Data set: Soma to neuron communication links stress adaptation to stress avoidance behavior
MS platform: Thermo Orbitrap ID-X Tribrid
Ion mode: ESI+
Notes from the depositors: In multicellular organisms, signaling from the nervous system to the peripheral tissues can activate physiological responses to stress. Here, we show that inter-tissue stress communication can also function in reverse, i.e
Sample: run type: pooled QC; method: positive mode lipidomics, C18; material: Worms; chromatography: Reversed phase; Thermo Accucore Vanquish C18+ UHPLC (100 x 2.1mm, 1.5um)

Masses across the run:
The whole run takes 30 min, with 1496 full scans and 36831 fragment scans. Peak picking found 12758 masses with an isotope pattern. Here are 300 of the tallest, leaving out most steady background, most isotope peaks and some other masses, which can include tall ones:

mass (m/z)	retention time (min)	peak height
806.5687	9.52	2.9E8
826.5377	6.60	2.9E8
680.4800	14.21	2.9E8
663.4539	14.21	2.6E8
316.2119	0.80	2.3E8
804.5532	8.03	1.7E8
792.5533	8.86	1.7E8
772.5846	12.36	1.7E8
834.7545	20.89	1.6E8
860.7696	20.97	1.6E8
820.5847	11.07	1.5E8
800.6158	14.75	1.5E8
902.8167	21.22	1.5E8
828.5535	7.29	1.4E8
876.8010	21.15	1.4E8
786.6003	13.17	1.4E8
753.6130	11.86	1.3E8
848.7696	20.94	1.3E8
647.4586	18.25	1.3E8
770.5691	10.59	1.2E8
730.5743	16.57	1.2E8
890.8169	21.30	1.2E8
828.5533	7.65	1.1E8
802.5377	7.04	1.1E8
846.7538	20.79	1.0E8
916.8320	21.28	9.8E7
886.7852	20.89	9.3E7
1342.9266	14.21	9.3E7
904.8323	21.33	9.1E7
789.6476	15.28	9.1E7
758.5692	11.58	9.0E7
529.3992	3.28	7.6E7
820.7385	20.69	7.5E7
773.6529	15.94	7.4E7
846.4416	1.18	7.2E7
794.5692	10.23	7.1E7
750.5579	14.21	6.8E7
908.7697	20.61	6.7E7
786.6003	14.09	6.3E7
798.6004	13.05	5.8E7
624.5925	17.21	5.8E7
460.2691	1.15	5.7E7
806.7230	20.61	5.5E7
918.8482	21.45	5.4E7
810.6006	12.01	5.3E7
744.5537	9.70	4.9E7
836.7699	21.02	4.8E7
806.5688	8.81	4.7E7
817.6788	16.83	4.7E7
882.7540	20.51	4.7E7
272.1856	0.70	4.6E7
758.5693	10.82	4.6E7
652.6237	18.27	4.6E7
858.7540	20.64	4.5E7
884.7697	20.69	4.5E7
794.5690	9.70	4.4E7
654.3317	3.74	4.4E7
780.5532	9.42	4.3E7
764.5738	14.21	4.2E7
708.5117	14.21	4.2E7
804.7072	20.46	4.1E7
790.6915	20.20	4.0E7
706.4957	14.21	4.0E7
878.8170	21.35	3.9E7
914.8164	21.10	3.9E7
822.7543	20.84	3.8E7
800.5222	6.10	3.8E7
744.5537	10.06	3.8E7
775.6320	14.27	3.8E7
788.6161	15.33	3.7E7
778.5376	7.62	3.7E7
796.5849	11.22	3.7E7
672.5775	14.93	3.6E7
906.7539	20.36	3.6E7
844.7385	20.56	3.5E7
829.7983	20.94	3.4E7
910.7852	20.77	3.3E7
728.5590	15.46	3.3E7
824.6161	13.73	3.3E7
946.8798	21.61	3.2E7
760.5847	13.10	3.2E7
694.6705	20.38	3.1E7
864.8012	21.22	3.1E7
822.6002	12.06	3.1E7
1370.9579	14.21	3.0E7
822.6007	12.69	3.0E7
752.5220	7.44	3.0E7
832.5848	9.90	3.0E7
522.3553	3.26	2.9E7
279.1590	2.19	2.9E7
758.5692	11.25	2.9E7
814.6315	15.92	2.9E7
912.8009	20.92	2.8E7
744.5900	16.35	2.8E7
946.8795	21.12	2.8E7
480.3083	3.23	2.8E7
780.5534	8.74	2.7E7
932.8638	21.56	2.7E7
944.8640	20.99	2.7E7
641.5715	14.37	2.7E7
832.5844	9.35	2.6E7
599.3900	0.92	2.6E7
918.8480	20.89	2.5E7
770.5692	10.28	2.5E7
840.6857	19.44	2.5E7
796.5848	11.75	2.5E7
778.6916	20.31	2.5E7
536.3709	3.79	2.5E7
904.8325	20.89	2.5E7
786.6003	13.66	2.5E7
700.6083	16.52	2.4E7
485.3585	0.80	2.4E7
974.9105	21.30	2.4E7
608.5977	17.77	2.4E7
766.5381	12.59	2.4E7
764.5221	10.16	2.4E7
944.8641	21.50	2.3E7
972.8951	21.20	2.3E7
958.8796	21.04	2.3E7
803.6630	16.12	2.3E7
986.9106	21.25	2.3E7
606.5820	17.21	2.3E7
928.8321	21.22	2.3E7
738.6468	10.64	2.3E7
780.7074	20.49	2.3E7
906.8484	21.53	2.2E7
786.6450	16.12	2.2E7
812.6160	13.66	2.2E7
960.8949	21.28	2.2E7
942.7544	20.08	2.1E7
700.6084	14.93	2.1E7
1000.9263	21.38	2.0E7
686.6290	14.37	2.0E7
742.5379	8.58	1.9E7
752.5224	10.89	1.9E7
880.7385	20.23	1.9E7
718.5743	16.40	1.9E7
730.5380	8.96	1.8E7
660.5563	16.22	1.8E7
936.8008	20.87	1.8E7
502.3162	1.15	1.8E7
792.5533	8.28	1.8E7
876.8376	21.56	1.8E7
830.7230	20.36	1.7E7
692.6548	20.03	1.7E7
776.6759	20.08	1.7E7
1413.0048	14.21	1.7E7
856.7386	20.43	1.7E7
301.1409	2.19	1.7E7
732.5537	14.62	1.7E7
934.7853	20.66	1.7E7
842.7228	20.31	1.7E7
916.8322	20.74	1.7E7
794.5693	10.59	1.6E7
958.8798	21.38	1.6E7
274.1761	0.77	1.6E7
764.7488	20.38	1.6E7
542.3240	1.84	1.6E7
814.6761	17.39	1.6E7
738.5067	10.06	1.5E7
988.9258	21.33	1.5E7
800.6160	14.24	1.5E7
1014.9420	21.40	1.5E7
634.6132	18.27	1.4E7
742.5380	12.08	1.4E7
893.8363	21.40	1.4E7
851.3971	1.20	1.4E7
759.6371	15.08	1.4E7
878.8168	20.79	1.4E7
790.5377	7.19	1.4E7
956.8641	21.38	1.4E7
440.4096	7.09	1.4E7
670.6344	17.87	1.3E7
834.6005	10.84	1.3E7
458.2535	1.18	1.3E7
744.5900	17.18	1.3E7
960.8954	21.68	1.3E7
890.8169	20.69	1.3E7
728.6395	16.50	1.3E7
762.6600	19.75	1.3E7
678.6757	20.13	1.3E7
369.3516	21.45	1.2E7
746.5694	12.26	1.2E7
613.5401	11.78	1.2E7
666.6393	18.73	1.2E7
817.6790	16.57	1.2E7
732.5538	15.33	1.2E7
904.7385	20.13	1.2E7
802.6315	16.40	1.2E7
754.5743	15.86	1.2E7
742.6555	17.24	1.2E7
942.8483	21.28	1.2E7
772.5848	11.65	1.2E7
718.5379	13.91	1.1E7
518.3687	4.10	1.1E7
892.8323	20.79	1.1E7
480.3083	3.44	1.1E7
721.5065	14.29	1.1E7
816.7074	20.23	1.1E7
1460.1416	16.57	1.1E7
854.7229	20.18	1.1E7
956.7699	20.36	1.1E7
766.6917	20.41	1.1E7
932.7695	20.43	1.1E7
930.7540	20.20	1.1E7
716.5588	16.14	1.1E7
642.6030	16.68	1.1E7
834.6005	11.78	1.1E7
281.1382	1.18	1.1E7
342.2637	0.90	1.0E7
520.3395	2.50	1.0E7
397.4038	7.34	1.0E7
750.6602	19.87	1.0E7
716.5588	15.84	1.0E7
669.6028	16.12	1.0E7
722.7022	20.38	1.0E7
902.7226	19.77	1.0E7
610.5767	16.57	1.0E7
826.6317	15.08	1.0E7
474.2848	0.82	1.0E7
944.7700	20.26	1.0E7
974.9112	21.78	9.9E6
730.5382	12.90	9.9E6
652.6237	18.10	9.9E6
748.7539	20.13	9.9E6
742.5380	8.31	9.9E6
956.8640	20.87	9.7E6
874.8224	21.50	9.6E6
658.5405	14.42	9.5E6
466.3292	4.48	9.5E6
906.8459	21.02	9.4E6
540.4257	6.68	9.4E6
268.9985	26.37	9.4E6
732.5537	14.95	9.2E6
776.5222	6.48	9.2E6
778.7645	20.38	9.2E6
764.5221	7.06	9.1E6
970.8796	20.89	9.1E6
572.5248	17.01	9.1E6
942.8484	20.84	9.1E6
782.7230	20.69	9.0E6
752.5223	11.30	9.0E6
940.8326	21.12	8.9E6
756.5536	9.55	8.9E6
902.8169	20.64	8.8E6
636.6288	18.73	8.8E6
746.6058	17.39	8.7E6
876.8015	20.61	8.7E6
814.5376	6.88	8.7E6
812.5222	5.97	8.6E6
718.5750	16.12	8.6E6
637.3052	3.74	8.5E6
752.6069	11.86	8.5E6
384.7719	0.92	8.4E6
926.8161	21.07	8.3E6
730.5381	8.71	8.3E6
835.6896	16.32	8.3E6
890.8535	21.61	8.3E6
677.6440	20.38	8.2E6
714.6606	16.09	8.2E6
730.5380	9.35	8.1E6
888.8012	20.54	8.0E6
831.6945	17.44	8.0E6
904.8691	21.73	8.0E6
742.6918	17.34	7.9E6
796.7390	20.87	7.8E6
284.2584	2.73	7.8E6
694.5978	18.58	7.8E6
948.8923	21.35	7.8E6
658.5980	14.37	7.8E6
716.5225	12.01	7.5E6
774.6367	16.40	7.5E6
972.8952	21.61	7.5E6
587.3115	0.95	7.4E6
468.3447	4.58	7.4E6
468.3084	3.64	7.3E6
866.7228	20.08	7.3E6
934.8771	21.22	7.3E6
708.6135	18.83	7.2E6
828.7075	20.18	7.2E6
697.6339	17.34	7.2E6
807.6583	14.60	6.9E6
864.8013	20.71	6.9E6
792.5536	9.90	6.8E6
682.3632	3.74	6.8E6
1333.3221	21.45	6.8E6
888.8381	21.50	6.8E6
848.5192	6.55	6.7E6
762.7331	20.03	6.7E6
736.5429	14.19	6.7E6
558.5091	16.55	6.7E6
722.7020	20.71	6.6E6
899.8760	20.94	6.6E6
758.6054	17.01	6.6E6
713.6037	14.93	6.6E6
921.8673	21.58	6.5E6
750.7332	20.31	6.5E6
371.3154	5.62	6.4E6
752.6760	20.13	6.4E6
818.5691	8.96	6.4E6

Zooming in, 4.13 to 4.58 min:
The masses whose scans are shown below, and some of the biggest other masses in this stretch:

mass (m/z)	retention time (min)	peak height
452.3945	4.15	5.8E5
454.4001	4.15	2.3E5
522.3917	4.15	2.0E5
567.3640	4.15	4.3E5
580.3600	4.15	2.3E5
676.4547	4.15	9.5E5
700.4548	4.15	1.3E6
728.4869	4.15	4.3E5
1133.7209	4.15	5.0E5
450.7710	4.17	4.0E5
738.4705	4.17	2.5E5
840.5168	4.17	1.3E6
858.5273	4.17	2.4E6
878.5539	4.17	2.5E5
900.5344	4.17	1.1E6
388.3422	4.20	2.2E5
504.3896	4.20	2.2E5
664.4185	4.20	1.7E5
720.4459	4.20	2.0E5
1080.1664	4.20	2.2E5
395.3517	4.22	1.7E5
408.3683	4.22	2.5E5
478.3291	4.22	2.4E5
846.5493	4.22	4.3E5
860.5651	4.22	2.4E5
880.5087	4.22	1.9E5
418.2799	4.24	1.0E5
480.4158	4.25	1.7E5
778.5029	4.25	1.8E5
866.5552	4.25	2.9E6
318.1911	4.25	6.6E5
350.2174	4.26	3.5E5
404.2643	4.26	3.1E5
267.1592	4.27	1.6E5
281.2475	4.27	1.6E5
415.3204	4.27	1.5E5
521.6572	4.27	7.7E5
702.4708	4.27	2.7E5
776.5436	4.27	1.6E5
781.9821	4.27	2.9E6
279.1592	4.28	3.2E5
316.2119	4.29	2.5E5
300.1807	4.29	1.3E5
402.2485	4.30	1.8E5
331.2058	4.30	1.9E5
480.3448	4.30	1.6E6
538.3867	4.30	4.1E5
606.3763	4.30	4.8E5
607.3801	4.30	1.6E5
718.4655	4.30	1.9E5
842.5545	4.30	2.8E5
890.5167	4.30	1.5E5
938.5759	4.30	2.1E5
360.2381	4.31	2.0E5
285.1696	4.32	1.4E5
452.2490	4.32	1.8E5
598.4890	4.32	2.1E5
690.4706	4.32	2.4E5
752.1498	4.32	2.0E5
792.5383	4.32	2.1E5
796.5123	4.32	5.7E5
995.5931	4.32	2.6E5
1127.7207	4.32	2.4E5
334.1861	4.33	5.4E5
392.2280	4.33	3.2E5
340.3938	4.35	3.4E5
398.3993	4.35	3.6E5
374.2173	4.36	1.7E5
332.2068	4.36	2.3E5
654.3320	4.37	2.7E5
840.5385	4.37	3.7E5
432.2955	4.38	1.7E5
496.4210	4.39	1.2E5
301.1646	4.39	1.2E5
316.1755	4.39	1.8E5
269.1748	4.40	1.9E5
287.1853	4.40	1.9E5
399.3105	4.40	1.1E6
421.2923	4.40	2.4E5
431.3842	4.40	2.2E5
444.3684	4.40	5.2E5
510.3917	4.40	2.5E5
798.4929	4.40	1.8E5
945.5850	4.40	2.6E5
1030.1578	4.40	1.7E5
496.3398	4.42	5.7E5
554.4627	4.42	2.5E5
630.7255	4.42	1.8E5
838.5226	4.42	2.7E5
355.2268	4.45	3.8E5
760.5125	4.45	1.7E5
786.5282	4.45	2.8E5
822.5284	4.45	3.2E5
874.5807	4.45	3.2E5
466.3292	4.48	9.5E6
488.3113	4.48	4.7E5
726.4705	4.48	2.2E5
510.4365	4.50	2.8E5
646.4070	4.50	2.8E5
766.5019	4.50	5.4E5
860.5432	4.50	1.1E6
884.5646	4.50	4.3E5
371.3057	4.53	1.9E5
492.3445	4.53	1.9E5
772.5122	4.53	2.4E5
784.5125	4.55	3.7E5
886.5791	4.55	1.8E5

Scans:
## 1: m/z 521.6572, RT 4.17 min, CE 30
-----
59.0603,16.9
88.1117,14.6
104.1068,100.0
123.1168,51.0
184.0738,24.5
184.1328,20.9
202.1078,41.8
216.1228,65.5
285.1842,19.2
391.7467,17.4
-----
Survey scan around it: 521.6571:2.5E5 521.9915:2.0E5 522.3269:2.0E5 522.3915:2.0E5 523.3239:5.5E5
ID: By mass alone: 123.1168 C9H15+, 104.1068 C5H14NO+, 88.1117 C5H14N+, 59.0603 C2H7N2+. Commonly read as 104.1068 (choline), though other structures fit. The spectrum may be mixed.

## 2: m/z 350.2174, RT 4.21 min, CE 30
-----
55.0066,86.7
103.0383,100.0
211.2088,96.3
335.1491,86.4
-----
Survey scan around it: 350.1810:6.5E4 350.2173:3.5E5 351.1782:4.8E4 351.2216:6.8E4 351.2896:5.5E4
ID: Best ion formula, uncertain: C16H32NO7+. This ion alone may not settle the call.

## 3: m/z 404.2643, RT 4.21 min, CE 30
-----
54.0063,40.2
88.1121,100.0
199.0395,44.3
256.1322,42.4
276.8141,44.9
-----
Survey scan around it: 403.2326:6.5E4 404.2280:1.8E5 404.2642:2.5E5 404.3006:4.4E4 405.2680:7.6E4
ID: Best ion formula, uncertain: C20H38NO7+. A better scan would help confirm this.

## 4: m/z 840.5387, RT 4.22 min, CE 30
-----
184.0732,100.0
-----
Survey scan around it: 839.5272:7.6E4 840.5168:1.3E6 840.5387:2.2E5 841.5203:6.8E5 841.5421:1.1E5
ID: Best ion formula, uncertain: C45H79NO11P+. This ion alone may not settle the call. (p = 0.52) The spectrum may be mixed.
Peak formulas, by exact mass:
184.0732: C5H15NO4P+

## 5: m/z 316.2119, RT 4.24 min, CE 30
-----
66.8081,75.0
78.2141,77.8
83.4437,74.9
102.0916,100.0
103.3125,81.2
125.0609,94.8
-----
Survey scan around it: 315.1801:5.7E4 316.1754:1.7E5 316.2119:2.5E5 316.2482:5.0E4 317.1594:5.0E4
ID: Composition C16H30NO5+; not identified further. A better scan would help confirm this. Some main peaks are unassigned, so the spectrum may be mixed.

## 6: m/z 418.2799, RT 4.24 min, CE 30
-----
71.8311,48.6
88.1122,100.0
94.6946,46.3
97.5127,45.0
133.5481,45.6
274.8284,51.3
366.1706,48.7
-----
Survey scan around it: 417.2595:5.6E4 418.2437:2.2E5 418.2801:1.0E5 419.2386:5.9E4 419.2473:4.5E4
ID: Composition C21H40NO7+; not identified further. A better scan would help confirm this. Some main peaks are unassigned, so the spectrum may be mixed. The spectrum may be mixed.

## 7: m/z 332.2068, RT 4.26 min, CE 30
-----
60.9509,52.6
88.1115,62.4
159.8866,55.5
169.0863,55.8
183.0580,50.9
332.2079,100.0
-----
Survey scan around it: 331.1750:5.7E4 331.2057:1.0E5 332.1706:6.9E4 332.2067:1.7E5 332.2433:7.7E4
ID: Best ion formula, uncertain: C16H30NO6+. A better scan would help confirm this.

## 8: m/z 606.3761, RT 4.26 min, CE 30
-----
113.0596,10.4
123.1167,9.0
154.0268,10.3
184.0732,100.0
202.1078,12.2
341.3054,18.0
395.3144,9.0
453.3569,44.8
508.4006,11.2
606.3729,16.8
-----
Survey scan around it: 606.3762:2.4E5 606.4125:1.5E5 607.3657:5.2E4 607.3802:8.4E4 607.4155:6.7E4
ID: Best ion formula, uncertain: C30H57NO9P+. The call may need more than this one scan. (p = 0.82) The spectrum may be mixed.
Peak formulas, by exact mass:
606.3729: C30H57NO9P+ (precursor)
453.3569: C27H49O5+ (loss of C3H8NO4P)
395.3144: C24H43O4+
341.3054: C21H41O3+
202.1078: C9H16NO4+
184.0732: C5H15NO4P+
154.0268: C3H9NO4P+
123.1167: C9H15+
113.0596: C6H9O2+

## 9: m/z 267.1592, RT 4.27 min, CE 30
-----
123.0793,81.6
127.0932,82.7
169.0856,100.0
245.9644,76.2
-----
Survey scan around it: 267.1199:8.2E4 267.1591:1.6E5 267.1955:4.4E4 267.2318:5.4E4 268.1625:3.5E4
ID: Best ion formula, uncertain: C15H23O4+. A better scan would help confirm this. (p = 0.87) The spectrum may be mixed.
Peak formulas, by exact mass:
169.0856: C9H13O3+ (loss of C6H10O)
123.0793: C8H11O+ (loss of C7H12O3)

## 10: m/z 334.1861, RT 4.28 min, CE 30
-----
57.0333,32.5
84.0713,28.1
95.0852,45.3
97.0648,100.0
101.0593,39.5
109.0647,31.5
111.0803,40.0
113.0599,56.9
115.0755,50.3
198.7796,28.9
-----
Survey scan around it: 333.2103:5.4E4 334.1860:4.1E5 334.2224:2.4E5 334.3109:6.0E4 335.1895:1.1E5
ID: Best ion formula, uncertain: C15H28NO7+. A better scan would help confirm this. (p = 0.88).
Peak formulas, by exact mass:
115.0755: C6H11O2+
113.0599: C6H9O2+
111.0803: C7H11O+
109.0647: C7H9O+
101.0593: C5H9O2+
97.0648: C6H9O+
95.0852: C7H11+
57.0333: C3H5O+

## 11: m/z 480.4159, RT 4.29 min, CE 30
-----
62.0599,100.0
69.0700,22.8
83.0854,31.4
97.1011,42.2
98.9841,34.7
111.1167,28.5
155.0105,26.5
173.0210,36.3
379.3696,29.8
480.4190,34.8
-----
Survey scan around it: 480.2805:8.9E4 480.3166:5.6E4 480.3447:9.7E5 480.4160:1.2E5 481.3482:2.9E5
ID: By mass alone: 111.1167 C8H15+, 97.1011 C7H13+, 83.0854 C6H11+, 69.0700 C5H9+, 62.0599 C2H8NO+. The spectrum may be mixed.

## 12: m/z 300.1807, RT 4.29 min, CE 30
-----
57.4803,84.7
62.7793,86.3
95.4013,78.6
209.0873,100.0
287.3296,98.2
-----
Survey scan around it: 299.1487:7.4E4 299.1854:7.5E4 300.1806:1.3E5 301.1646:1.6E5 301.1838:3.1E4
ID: Composition C15H26NO5+; not identified further. A better scan would help confirm this. Some main peaks are unassigned, so the spectrum may be mixed.

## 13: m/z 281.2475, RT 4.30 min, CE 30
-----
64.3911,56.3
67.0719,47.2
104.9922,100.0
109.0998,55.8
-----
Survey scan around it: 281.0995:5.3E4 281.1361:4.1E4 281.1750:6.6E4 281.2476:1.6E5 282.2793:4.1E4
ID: Best ion formula, uncertain: C18H33O2+. A better scan would help confirm this. Some main peaks are unassigned, so the spectrum may be mixed. The spectrum may be mixed.

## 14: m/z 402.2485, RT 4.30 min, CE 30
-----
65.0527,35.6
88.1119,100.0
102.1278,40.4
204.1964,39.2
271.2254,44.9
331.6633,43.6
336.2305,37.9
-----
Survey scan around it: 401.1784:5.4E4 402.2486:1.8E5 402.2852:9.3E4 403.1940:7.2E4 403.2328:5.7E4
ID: Best ion formula, uncertain: C20H36NO7+. A better scan would help confirm this. (p = 0.83) The spectrum may be mixed.
Peak formulas, by exact mass:
271.2254: C16H31O3+ (loss of C4H5NO4)
204.1964: C11H26NO2+ (loss of C9H10O5)
102.1278: C6H16N+
88.1119: C5H14N+

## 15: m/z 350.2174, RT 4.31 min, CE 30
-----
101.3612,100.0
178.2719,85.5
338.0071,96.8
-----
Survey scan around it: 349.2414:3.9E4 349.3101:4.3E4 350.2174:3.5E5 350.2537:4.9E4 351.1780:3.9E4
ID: Best ion formula, uncertain: C16H32NO7+. This ion alone may not settle the call. Some main peaks are unassigned, so the spectrum may be mixed.

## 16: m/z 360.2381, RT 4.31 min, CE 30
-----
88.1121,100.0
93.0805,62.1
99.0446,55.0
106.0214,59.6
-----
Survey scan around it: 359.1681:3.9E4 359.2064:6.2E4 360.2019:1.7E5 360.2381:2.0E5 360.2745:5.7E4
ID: Best ion formula, uncertain: C18H34NO6+. A better scan would help confirm this. (p = 0.90) The spectrum may be mixed.
Peak formulas, by exact mass:
99.0446: C5H7O2+
88.1121: C5H14N+

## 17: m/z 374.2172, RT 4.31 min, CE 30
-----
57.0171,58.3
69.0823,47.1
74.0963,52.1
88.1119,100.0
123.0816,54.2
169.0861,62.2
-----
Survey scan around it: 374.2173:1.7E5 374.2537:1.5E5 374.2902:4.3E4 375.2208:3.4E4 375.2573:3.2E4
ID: Best ion formula, uncertain: C18H32NO7+. A better scan would help confirm this. (p = 0.83) The spectrum may be mixed.
Peak formulas, by exact mass:
169.0861: C9H13O3+
88.1119: C5H14N+
74.0963: C4H12N+

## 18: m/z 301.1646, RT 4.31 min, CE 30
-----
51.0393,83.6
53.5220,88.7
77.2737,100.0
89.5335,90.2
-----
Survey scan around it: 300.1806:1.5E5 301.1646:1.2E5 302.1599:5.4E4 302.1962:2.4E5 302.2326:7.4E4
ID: Best ion formula, uncertain: C15H25O6+. This ion alone may not settle the call. Some main peaks are unassigned, so the spectrum may be mixed.

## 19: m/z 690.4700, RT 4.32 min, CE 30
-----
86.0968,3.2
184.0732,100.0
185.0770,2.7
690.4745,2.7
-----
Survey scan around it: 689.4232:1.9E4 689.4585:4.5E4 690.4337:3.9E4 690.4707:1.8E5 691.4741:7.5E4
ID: Tentatively the lipid PC 28:2;O (C36H68NO9P, [M+H]+). (p = 0.76).
Peak formulas, by exact mass:
690.4745: C36H69NO9P+ (precursor)
184.0732: C5H15NO4P+

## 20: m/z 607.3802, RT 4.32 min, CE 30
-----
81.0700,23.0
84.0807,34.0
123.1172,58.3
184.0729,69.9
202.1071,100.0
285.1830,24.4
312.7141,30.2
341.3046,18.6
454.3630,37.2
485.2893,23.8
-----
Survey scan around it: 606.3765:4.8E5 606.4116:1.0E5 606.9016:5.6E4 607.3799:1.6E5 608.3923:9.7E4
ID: By mass alone: 84.0807 C5H10N+, 81.0700 C6H9+. Commonly read as 84.0807 (lysine or pipecolate immonium), though other structures fit. The spectrum may be mixed.

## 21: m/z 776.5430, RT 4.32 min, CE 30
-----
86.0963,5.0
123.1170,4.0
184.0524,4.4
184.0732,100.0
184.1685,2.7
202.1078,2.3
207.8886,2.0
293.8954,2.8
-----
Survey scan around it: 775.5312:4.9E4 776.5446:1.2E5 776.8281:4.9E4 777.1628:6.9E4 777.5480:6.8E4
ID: Tentatively the lipid PS 35:1 (C41H78NO10P, [M+H]+). (p = 0.68) The spectrum may be mixed.
Peak formulas, by exact mass:
184.0732: C5H15NO4P+
86.0963: C5H12N+

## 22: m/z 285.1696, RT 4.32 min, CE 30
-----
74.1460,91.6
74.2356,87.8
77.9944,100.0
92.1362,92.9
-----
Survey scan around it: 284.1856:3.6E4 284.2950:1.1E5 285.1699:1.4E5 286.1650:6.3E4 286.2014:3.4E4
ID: Best ion formula, uncertain: C15H25O5+. This ion alone may not settle the call.

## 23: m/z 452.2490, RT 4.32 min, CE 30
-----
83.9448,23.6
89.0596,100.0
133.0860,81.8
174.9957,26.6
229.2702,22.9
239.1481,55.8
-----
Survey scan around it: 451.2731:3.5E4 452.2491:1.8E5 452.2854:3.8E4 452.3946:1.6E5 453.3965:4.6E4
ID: Candidate ion formulas, none certain: C20H38NO10+, score 0.77. Under C20H38NO10+: fragment formulas: 239.1481 C10H23O6+, 133.0860 C6H13O3+, 89.0596 C4H9O2+. The spectrum may be mixed.

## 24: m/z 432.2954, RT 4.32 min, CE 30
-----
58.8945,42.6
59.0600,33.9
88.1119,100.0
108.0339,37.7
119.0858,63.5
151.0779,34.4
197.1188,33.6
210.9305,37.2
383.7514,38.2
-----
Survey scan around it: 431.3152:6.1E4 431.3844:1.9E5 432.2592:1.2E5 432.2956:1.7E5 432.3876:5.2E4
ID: Best ion formula, uncertain: C22H42NO7+. A better scan would help confirm this. Some main peaks are unassigned, so the spectrum may be mixed. The spectrum may be mixed.

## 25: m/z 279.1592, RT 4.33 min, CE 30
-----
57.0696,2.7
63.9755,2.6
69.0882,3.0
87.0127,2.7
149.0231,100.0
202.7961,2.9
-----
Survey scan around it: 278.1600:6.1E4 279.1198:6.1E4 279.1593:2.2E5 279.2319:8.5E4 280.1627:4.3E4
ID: [M+H]+ of C16H22O4; a weak lead is Diisobutyl phthalate, CC(C)COC(=O)c1ccccc1C(=O)OCC(C)C or something close to it. (p = 0.52). Likely class: Benzene and substituted derivatives.
Ranked candidates for C16H22O4 [M+H]+:
Diisobutyl phthalate, CC(C)COC(=O)c1ccccc1C(=O)OCC(C)C: 29%
Dibutyl phthalate, CCCCOC(=O)c1ccccc1C(=O)OCCCC: 12%
Octyl hydrogen phthalate, CCCCCCCCOC(=O)c1ccccc1C(=O)O: 4%
2-Methyl butyl propyl phthalate, CCCOC(=O)c1ccccc1C(=O)OCC(C)CC: 3%
other: 52%
Peak formulas, by exact mass:
149.0231: C8H5O3+ (loss of C8H18O)

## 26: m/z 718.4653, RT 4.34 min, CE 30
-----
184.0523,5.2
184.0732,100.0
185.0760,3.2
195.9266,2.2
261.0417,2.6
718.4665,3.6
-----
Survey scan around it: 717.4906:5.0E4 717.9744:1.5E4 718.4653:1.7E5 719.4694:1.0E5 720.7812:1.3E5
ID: Best ion formula, uncertain: C37H69NO10P+. This ion alone may not settle the call. (p = 0.74).
Peak formulas, by exact mass:
718.4665: C37H69NO10P+ (precursor)
184.0732: C5H15NO4P+

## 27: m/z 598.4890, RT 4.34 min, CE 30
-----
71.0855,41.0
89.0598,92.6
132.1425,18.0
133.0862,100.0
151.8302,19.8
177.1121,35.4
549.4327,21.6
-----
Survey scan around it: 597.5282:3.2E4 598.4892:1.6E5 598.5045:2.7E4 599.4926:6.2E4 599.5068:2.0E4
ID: [M+NH4]+ of C31H64O9; a weak lead is CCCCCCCCCCCCCCCOCCOCCOCCOCCOCCOCCOCCOCCO or something close to it. (p = 0.57). Likely class: Organooxygen compounds.
Peak formulas, by exact mass:
71.0855: C5H11+

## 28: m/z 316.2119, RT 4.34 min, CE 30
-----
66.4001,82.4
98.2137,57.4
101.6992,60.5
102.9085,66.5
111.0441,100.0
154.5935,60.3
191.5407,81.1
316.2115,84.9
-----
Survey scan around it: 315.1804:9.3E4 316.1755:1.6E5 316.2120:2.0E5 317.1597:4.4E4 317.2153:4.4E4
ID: Best ion formula, uncertain: C16H30NO5+. A better scan would help confirm this. Some main peaks are unassigned, so the spectrum may be mixed. The spectrum may be mixed.

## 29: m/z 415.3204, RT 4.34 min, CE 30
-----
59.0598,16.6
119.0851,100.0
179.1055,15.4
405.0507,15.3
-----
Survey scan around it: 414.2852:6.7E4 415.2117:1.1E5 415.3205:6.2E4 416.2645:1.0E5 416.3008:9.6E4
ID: Best ion formula, uncertain: C27H43O3+. (p = 0.72) The spectrum may be mixed.
Peak formulas, by exact mass:
179.1055: C11H15O2+
119.0851: C9H11+

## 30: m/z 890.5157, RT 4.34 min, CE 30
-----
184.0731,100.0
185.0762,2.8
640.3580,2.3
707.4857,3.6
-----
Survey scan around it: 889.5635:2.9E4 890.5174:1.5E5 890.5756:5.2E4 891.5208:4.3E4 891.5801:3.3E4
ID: Best ion formula, uncertain: C46H78NNaO12P+. This ion alone may not settle the call. (p = 0.61)

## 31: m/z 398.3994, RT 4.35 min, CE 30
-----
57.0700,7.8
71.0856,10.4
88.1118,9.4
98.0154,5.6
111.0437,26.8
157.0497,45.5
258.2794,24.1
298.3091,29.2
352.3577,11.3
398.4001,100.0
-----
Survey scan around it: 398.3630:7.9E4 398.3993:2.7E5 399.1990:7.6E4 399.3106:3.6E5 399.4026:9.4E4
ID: Best ion formula, uncertain: C25H52NO2+. (p = 0.81) The spectrum may be mixed.
Peak formulas, by exact mass:
398.4001: C25H52NO2+ (precursor)
352.3577: C23H46NO+ (loss of C2H6O)
298.3091: C19H40NO+ (loss of C6H12O)
258.2794: C16H36NO+ (loss of C9H16O)
88.1118: C5H14N+
71.0856: C5H11+
57.0700: C4H9+

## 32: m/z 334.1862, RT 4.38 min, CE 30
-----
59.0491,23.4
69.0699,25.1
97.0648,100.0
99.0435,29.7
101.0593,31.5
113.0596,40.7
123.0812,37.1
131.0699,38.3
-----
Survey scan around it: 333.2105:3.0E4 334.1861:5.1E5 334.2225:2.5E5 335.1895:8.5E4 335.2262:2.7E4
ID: Composition C15H28NO7+; not identified further. (p = 0.97).
Peak formulas, by exact mass:
131.0699: C6H11O3+
123.0812: C8H11O+
113.0596: C6H9O2+
101.0593: C5H9O2+
99.0435: C5H7O2+
97.0648: C6H9O+
69.0699: C5H9+
59.0491: C3H7O+

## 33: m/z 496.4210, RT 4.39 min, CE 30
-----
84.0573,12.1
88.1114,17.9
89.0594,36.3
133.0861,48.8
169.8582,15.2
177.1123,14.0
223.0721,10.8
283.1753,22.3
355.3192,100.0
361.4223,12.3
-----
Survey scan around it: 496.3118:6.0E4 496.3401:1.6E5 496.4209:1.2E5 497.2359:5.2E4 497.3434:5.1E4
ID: Ion C26H58NO7+, likely [M+NH4]+ of C26H54O7; structure open. (p = 0.79) Likely class: Organooxygen compounds. The spectrum may be mixed.
Ranked candidates for C26H54O7 [M+NH4]+:
3,6,9,12,15,18-Hexaoxadotriacontan-1-ol, CCCCCCCCCCCCCCOCCOCCOCCOCCOCCOCCO: 46%
other: 54%
Peak formulas, by exact mass:
283.1753: C12H27O7+

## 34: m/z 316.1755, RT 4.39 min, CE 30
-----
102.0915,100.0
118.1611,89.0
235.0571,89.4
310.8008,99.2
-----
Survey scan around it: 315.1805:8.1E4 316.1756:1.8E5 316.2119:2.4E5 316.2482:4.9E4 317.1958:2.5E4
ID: Composition C15H26NO6+; not identified further. A better scan would help confirm this. The spectrum may be mixed.

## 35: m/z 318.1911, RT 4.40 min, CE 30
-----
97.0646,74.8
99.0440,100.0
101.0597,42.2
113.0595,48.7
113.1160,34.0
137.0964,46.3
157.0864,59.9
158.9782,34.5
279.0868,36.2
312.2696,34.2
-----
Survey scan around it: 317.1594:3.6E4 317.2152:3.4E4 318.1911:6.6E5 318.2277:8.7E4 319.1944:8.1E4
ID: Ion C15H28NO6+, likely [M+NH4]+ of C15H24O6; structure open. A better scan would help confirm this. (p = 0.87).
Peak formulas, by exact mass:
157.0864: C8H13O3+ (loss of C7H15NO3)
137.0964: C9H13O+ (loss of C6H15NO5)
113.0595: C6H9O2+
101.0597: C5H9O2+
99.0440: C5H7O2+
97.0646: C6H9O+

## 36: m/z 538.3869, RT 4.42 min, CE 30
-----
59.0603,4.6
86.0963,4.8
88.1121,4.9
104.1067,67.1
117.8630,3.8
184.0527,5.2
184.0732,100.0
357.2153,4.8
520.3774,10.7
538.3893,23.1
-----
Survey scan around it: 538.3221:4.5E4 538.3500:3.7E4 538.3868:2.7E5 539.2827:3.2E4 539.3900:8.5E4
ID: Lipid: LPC 19:0 (C27H56NO7P, [M+H]+). Branching and the place of the chain on the backbone are not determined.
Peak formulas, by exact mass:
538.3893: C27H57NO7P+ (precursor)
184.0732: C5H15NO4P+
104.1067: C5H14NO+
88.1121: C5H14N+
86.0963: C5H12N+

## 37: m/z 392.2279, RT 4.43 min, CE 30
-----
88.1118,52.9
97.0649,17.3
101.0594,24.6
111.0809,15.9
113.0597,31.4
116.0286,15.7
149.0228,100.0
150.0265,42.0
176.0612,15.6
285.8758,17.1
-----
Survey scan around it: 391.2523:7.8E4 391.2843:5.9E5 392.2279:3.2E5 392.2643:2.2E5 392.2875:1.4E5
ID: Best ion formula, uncertain: C18H34NO8+. This ion alone may not settle the call. (p = 0.76) The spectrum may be mixed.
Peak formulas, by exact mass:
176.0612: C14H8+•
149.0228: C8H5O3+
113.0597: C6H9O2+
111.0809: C7H11O+
101.0594: C5H9O2+
97.0649: C6H9O+
88.1118: C5H14N+

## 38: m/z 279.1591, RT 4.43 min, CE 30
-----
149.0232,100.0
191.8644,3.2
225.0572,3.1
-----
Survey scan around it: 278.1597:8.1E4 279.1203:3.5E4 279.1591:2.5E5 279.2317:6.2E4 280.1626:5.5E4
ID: Composition C16H23O4+; not identified further. (p = 1.00). Likely class: Benzene and substituted derivatives.
Ranked candidates for C16H22O4 [M+H]+:
Dibutyl phthalate, CCCCOC(=O)c1ccccc1C(=O)OCCCC: 26%
Octyl hydrogen phthalate, CCCCCCCCOC(=O)c1ccccc1C(=O)O: 6%
Diisobutyl phthalate, CC(C)COC(=O)c1ccccc1C(=O)OCC(C)C: 6%
other: 62%
Peak formulas, by exact mass:
149.0232: C8H5O3+ (loss of C8H18O)

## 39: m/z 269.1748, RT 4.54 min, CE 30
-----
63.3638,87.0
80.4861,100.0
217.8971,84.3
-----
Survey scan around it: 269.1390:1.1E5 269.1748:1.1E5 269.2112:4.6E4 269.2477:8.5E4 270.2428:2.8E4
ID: Best ion formula, uncertain: C15H25O4+. A better scan would help confirm this. Some main peaks are unassigned, so the spectrum may be mixed. The spectrum may be mixed.

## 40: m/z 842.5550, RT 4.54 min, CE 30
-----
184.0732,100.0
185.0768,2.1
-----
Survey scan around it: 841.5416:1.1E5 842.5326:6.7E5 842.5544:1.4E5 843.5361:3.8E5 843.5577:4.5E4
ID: Best ion formula, uncertain: C45H81NO11P+. (p = 0.58) The spectrum may be mixed.
Peak formulas, by exact mass:
184.0732: C5H15NO4P+

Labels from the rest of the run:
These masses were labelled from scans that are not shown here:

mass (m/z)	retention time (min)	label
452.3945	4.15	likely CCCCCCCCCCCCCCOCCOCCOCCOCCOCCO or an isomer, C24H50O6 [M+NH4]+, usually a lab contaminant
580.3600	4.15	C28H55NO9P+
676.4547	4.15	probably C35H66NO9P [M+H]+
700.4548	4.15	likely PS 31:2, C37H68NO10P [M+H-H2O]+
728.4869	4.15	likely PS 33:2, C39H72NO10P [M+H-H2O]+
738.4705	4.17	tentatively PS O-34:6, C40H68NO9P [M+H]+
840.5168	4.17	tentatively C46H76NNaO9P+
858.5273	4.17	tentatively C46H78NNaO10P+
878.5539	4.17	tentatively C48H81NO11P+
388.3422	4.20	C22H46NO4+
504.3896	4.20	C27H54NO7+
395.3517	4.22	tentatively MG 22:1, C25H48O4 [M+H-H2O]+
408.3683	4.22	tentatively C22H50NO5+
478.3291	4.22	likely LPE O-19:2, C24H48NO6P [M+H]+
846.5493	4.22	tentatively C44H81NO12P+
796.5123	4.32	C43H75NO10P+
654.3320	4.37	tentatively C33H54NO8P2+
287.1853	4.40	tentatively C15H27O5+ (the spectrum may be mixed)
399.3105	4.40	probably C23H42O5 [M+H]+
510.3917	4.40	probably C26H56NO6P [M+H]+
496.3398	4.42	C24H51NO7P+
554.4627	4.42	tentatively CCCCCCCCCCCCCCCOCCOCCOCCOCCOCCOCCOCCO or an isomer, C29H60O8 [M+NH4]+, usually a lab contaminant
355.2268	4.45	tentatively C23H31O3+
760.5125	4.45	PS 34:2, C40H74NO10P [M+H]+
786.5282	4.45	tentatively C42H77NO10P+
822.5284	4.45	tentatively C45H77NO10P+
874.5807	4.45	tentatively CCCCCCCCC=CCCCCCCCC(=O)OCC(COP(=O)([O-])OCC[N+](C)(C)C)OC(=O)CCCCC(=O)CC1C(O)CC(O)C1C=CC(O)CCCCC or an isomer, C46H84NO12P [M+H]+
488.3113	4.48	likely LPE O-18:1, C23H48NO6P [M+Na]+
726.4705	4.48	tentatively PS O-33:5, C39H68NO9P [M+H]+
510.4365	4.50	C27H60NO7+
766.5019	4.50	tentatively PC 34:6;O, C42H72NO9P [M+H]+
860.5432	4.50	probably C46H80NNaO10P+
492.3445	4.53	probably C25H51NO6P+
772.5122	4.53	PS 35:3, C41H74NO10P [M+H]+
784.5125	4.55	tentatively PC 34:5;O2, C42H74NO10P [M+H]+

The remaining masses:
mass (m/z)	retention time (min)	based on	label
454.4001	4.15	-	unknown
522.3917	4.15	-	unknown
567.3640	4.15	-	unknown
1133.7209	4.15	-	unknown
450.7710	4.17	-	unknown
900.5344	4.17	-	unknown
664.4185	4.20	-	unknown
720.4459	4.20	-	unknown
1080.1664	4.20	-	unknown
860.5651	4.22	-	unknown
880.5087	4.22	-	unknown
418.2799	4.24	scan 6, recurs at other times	probably C21H40NO7+ (the spectrum may be mixed) (perhaps background, or a peak's tail)
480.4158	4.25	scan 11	unknown
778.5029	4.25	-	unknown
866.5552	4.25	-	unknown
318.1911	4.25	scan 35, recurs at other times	probably C15H24O6 [M+NH4]+ (perhaps background, or a peak's tail)
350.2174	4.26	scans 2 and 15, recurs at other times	tentatively C16H32NO7+ (perhaps background, or a peak's tail)
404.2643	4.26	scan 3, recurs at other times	tentatively C20H38NO7+ (perhaps background, or a peak's tail)
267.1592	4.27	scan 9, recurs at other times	tentatively C15H23O4+ (the spectrum may be mixed) (perhaps background, or a peak's tail)
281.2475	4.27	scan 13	tentatively C18H33O2+ (the spectrum may be mixed)
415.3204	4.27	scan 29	tentatively C27H43O3+ (the spectrum may be mixed)
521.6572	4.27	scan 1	unknown
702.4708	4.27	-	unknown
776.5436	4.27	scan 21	tentatively PS 35:1, C41H78NO10P [M+H]+ (the spectrum may be mixed)
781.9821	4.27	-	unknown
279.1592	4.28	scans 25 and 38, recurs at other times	tentatively Diisobutyl phthalate or an isomer, C16H22O4 [M+H]+, usually a lab contaminant (perhaps background, or a peak's tail)
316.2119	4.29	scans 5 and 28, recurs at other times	probably C16H30NO5+ (the spectrum may be mixed) (perhaps background, or a peak's tail)
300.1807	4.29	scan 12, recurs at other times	probably C15H26NO5+ (the spectrum may be mixed) (perhaps background, or a peak's tail)
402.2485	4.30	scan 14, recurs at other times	tentatively C20H36NO7+ (the spectrum may be mixed) (perhaps background, or a peak's tail)
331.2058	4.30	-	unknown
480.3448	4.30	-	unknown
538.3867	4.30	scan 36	LPC 19:0, C27H56NO7P [M+H]+
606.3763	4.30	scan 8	tentatively C30H57NO9P+ (the spectrum may be mixed)
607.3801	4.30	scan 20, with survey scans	probably an isotope peak of 606.3763
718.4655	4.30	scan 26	tentatively C37H69NO10P+
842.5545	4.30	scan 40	tentatively C45H81NO11P+ (the spectrum may be mixed)
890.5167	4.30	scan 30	tentatively C46H78NNaO12P+
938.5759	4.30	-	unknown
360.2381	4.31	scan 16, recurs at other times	tentatively C18H34NO6+ (the spectrum may be mixed) (perhaps background, or a peak's tail)
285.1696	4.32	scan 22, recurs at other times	tentatively C15H25O5+ (perhaps background, or a peak's tail)
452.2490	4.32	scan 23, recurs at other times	unknown (perhaps background, or a peak's tail)
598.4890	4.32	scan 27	tentatively CCCCCCCCCCCCCCCOCCOCCOCCOCCOCCOCCOCCOCCO or an isomer, C31H64O9 [M+NH4]+, usually a lab contaminant
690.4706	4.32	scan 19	tentatively PC 28:2;O, C36H68NO9P [M+H]+
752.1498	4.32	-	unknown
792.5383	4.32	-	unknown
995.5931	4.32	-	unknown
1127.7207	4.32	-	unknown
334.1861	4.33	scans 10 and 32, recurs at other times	tentatively C15H28NO7+ (perhaps background, or a peak's tail)
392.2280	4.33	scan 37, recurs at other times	tentatively C18H34NO8+ (the spectrum may be mixed) (perhaps background, or a peak's tail)
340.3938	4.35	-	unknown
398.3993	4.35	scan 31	tentatively C25H52NO2+ (the spectrum may be mixed)
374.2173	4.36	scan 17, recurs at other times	tentatively C18H32NO7+ (the spectrum may be mixed) (perhaps background, or a peak's tail)
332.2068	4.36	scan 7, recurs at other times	tentatively C16H30NO6+ (perhaps background, or a peak's tail)
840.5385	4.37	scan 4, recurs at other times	tentatively C45H79NO11P+ (the spectrum may be mixed) (perhaps background, or a peak's tail)
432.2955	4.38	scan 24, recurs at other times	tentatively C22H42NO7+ (the spectrum may be mixed) (perhaps background, or a peak's tail)
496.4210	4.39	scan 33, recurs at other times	probably C26H54O7 [M+NH4]+ (the spectrum may be mixed) (perhaps background, or a peak's tail)
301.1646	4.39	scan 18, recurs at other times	tentatively C15H25O6+ (the spectrum may be mixed) (perhaps background, or a peak's tail)
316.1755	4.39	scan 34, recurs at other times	probably C15H26NO6+ (the spectrum may be mixed) (perhaps background, or a peak's tail)
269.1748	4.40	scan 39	tentatively C15H25O4+ (the spectrum may be mixed)
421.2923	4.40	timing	probably [M+Na]+ of the molecule that gives 399.3105 (C23H42O5)
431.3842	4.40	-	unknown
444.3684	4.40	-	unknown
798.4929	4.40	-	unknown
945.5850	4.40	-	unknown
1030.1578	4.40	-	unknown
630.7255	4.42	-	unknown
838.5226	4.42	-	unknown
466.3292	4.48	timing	probably [M+H]+ of the molecule that gives 488.3113 (likely LPE O-18:1)
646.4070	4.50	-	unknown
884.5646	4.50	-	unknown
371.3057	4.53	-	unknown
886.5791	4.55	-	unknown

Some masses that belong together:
- At 4.40 min, 2 masses probably come from one molecule, C23H42O5: 399.3105 [M+H]+ and 421.2923 [M+Na]+.
- At 4.48 min, 2 masses probably come from one molecule, likely LPE O-18:1 (C23H48NO6P): 488.3113 [M+Na]+ and 466.3292 [M+H]+.